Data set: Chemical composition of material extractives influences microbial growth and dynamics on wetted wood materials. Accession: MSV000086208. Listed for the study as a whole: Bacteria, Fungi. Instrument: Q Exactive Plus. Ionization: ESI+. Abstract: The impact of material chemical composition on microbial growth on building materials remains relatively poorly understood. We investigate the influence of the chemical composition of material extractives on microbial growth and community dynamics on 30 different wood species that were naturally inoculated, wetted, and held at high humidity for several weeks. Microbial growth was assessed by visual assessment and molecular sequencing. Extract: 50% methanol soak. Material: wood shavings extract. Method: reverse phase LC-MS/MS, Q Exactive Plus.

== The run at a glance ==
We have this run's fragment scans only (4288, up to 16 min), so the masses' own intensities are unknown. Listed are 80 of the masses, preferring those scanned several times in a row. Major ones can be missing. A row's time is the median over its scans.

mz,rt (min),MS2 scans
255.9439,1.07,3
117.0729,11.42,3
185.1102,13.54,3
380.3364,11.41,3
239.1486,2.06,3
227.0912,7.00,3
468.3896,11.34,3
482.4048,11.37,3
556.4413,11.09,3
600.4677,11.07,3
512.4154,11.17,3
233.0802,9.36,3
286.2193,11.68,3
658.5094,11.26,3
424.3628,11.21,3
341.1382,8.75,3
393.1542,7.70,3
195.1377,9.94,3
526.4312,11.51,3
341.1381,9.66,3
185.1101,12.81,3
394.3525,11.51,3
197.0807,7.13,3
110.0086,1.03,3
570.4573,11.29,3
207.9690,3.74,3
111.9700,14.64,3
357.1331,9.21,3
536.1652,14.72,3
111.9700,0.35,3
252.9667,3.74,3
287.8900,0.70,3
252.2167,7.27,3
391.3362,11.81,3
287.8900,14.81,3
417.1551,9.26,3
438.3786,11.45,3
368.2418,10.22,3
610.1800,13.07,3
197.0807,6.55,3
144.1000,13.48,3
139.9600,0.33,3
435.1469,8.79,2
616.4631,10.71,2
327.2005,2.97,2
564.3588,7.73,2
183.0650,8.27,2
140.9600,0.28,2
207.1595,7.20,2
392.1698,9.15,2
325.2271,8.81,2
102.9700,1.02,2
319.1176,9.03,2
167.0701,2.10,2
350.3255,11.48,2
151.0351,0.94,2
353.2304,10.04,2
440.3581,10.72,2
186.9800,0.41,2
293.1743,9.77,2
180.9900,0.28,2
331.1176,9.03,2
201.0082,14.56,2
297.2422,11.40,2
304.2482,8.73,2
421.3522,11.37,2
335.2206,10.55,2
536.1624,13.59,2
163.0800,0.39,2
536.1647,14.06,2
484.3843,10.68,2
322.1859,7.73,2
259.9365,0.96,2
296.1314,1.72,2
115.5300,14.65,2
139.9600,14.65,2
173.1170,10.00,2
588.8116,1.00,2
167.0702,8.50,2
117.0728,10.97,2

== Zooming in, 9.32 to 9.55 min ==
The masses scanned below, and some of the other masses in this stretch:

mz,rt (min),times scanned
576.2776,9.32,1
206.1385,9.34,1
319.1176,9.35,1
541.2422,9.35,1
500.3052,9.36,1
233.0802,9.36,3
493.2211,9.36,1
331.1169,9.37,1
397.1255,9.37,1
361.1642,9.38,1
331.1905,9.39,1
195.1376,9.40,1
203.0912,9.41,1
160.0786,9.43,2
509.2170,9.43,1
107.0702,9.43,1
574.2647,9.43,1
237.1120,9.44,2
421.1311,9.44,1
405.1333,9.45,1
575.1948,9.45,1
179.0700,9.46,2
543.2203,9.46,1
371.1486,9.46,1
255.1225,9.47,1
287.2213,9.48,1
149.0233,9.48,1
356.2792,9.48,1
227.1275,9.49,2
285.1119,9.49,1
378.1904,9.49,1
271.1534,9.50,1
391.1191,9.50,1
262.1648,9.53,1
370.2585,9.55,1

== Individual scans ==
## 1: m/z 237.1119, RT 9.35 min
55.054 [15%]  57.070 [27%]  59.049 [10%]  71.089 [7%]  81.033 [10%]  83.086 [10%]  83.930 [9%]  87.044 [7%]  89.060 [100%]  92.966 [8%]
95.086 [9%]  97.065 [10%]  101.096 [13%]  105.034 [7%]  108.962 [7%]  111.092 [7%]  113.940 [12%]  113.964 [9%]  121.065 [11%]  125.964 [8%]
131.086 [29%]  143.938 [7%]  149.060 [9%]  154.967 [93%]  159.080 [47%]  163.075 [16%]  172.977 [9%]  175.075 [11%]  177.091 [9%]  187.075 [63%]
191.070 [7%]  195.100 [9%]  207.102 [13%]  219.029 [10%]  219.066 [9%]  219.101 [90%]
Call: Ion C13H17O4+, likely [M+H]+ of C13H16O4; structure open. Confidence 0.94.

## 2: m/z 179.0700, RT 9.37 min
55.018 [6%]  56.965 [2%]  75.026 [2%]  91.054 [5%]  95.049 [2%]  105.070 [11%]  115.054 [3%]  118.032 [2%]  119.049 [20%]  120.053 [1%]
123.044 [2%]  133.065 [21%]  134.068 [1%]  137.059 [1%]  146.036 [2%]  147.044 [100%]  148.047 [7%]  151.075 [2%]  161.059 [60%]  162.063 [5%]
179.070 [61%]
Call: Putatively Coniferyl aldehyde (C10H10O3, [M+H]+): COc1cc(C=CC=O)ccc1O Isomers are not excluded.

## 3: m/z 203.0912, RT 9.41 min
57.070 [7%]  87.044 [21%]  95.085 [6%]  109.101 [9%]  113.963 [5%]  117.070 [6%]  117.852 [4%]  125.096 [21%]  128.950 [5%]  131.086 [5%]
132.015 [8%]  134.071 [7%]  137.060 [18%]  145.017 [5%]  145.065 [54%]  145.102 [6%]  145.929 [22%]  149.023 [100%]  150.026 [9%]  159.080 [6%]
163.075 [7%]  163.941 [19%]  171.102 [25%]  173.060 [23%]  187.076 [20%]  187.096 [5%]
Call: By mass alone: 171.102 C9H15O3+, 134.071 C7H8N3+, 125.096 C8H13O+, 87.044 C4H7O2+, 57.070 C4H9+.

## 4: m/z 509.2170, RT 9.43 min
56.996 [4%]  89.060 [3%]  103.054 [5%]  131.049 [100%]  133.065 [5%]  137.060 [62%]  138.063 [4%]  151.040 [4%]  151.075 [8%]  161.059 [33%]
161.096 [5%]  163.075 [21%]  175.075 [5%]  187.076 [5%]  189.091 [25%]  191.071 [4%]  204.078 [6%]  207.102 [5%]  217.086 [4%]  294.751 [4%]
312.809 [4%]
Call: Ion formula probably C29H33O8+. Confidence 0.51.

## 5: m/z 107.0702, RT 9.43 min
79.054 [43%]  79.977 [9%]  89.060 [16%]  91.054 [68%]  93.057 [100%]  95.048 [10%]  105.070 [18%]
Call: Mass differences fit H2O to 89.060. The ion is C4H11O3+. A better scan would help confirm this. Some main peaks are unassigned, so the spectrum may be mixed.

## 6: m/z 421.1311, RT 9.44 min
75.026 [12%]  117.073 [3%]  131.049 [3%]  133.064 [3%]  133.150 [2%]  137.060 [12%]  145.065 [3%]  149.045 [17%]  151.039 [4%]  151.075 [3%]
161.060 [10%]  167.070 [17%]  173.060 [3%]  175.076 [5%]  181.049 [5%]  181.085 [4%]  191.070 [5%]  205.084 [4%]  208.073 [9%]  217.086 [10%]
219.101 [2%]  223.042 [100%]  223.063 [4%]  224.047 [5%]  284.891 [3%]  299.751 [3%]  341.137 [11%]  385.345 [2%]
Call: Formula candidates: C21H25O7S+ 0.81. The first would be C21H24O7S as [M+H]+.

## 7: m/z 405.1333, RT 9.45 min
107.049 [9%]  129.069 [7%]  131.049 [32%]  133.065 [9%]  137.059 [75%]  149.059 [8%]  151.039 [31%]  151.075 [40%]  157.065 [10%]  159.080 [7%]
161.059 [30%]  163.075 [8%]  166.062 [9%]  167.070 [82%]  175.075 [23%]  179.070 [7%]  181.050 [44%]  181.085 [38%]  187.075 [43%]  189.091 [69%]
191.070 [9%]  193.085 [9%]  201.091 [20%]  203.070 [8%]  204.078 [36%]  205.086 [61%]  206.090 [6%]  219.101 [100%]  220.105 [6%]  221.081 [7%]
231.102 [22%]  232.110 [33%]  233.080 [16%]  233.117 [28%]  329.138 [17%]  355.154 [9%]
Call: Reads as calcium adduct ion (CaC18H25N2O6+). Confidence 0.67.

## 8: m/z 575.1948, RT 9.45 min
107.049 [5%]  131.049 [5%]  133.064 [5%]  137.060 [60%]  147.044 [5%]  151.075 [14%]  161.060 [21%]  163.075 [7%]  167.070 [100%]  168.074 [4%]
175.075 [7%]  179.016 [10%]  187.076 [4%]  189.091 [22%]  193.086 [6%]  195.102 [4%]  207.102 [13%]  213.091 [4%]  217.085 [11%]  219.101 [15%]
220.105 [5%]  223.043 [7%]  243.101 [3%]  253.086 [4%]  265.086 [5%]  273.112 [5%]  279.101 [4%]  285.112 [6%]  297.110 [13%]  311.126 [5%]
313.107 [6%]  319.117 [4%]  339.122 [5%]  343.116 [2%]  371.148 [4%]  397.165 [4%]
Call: Formula candidates: C23H36NaO15+ 0.19.

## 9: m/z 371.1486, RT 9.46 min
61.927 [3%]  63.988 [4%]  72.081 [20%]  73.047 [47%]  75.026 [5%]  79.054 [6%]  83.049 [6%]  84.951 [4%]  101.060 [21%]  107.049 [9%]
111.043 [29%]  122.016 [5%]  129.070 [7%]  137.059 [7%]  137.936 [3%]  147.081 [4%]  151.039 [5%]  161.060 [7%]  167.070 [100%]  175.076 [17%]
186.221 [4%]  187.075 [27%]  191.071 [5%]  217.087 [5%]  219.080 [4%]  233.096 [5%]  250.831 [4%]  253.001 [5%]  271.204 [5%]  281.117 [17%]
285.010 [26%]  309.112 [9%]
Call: Peaks explained: 281.117 C18H17O3+, 187.075 C12H11O2+, 175.076 C11H11O2+, 167.070 C9H11O3+, 111.043 C6H7O2+, 101.060 C5H9O2+. Ion formula probably C21H23O6+. Confidence 0.81.

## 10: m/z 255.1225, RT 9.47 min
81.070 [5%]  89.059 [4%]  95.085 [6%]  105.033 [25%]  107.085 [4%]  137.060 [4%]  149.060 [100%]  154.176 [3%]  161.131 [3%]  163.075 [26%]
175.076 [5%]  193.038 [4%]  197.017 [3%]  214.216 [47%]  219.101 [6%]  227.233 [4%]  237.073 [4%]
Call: Ion formula probably C13H19O5+. Confidence 0.60.
Candidates for C13H18O5 [M+H]+, with the chance of each:
- 0.44 2-[2-(2-hydroxyethoxy)ethoxy]ethyl benzoate, O=C(OCCOCCOCCO)c1ccccc1
- 0.56 something else

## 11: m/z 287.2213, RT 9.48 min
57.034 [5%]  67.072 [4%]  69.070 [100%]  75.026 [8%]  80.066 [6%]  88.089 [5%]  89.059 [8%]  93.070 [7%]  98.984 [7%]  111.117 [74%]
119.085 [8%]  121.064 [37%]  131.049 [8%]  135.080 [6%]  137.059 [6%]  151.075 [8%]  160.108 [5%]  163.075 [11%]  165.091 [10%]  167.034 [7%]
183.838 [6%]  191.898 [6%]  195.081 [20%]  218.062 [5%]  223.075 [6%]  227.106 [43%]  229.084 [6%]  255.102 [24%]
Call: Peaks explained: 111.117 C8H15+, 69.070 C5H9+. Tentatively 2,2,4-Trimethyl-1,3-pentadienol diisobutyrate, CC(C)C(=O)OCC(C)(C)C(OC(=O)C(C)C)C(C)C (C16H30O4, [M+H]+). Confidence 0.58.
Candidates for C16H30O4 [M+H]+, with the chance of each:
- 0.58 2,2,4-Trimethyl-1,3-pentadienol diisobutyrate, CC(C)C(=O)OCC(C)(C)C(OC(=O)C(C)C)C(C)C
- 0.03 2,4,4-trimethylpentane-1,3-diyl bis(2-methylpropanoate), CC(C)C(=O)OCC(C)C(OC(=O)C(C)C)C(C)(C)C
- 0.39 something else

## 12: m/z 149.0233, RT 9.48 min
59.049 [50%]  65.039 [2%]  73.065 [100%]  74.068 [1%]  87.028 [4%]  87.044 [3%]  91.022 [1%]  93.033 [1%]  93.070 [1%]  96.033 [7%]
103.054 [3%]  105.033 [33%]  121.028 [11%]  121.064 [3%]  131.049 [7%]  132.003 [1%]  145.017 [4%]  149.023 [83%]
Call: Mass differences fit CO to 121.028, CO2 to 105.033. Ion formula probably C8H5O3+. A better scan would help confirm this.

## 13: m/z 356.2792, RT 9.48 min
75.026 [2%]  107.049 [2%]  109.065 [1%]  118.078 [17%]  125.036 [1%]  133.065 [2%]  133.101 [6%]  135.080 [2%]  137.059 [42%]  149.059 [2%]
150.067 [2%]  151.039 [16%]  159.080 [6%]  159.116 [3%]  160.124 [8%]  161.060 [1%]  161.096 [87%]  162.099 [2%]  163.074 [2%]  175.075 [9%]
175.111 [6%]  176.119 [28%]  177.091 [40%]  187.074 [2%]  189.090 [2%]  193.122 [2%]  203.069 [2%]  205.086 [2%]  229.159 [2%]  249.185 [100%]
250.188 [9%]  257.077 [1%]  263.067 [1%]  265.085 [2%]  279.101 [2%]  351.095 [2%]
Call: Ion formula probably C20H38NO4+. Confidence 0.78.

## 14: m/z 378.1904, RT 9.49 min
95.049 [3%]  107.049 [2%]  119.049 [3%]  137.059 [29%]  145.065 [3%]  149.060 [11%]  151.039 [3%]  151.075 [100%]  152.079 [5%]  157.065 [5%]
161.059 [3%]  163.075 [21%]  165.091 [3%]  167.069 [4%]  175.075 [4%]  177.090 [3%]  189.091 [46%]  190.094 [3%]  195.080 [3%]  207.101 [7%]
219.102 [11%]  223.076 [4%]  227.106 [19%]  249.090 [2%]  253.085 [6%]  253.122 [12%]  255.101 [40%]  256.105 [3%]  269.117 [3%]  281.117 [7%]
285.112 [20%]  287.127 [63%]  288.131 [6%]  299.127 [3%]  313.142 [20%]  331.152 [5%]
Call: Mass differences fit C3H9NO2 to 287.127. Assigned ions: 313.142 C19H21O4+, 287.127 C17H19O4+, 189.091 C12H13O2+, 163.075 C10H11O2+, 151.075 C9H11O2+, 137.059 C8H9O2+. Tentatively Dihydrodehydrodiconiferyl alcohol, COc1cc(C2Oc3c(OC)cc(CCCO)cc3C2CO)ccc1O or a related isomer (C20H24O6, [M+NH4]+). Confidence 0.63.
Candidates for C20H24O6 [M+NH4]+, with the chance of each:
- 0.36 Dihydrodehydrodiconiferyl alcohol, COc1cc(C2Oc3c(OC)cc(CCCO)cc3C2CO)ccc1O
- 0.06 COc1cc(C2Oc3c(OC)cc(C(O)C(C)O)cc3C2C)ccc1O
- 0.58 something else

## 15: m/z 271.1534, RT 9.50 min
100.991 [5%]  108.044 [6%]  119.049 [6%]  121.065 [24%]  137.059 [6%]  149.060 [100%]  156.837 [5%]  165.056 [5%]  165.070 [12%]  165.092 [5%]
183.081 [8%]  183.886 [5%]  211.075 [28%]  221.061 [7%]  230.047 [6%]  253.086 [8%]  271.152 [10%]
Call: Ion formula probably C14H23O5+. A better scan would help confirm this. Confidence 0.88.

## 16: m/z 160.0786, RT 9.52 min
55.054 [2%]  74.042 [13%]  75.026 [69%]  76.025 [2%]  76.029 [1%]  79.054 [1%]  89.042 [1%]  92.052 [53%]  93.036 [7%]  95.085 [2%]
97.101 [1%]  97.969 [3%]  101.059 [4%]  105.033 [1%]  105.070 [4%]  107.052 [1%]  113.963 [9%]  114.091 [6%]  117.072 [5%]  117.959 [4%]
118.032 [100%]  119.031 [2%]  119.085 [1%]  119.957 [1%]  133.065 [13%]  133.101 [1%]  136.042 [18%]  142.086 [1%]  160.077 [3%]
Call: Mass differences fit C3H6 to 118.032. Peaks explained: 118.032 C4H8NOS+, 93.036 C3H9OS+, 92.052 C3H10NS+, 75.026 C3H7S+. Ion formula probably C7H14NOS+. Confidence 0.57.

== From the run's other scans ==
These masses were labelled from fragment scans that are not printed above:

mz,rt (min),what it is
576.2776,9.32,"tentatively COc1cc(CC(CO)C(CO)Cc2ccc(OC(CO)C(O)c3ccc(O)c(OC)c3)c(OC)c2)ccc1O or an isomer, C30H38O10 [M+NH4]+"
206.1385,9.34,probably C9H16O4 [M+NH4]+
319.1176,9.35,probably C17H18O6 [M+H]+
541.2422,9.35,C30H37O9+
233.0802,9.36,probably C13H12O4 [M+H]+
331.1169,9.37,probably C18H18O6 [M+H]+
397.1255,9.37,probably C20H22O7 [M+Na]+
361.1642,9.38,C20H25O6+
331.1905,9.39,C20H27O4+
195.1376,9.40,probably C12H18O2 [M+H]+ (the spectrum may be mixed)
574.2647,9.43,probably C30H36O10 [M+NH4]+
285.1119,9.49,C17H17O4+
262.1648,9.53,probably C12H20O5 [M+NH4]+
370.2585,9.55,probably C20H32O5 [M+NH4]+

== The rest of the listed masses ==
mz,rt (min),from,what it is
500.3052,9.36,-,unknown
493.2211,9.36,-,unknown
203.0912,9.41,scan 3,unknown
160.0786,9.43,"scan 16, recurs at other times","tentatively C7H14NOS+ (perhaps background, or a peak's tail)"
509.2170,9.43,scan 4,tentatively C29H33O8+
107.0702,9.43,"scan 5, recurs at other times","probably C4H11O3+ (the spectrum may be mixed) (perhaps background, or a peak's tail)"
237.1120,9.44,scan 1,probably C13H16O4 [M+H]+
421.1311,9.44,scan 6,unknown
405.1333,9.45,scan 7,probably a calcium adduct ion
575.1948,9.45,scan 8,unknown
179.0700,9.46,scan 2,"putatively Coniferyl aldehyde, C10H10O3 [M+H]+"
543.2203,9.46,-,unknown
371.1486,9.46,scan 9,tentatively C21H23O6+
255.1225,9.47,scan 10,tentatively C13H19O5+
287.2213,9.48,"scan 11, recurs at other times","tentatively 2,2,4-Trimethyl-1,3-pentadienol diisobutyrate, C16H30O4 [M+H]+, usually a lab contaminant (perhaps background, or a peak's tail)"
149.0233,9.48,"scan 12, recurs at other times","tentatively C8H5O3+ (perhaps background, or a peak's tail)"
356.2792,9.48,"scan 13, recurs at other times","tentatively C20H38NO4+ (perhaps background, or a peak's tail)"
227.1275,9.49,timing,probably [M+H-H2O]+ of the molecule that gives 262.1648 (C12H20O5)
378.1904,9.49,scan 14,"tentatively Dihydrodehydrodiconiferyl alcohol or an isomer, C20H24O6 [M+NH4]+"
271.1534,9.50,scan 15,tentatively C14H23O5+
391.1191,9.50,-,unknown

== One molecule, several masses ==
- At 9.53 min, 2 masses probably come from one molecule, C12H20O5: 262.1648 [M+NH4]+ and 227.1275 [M+H-H2O]+.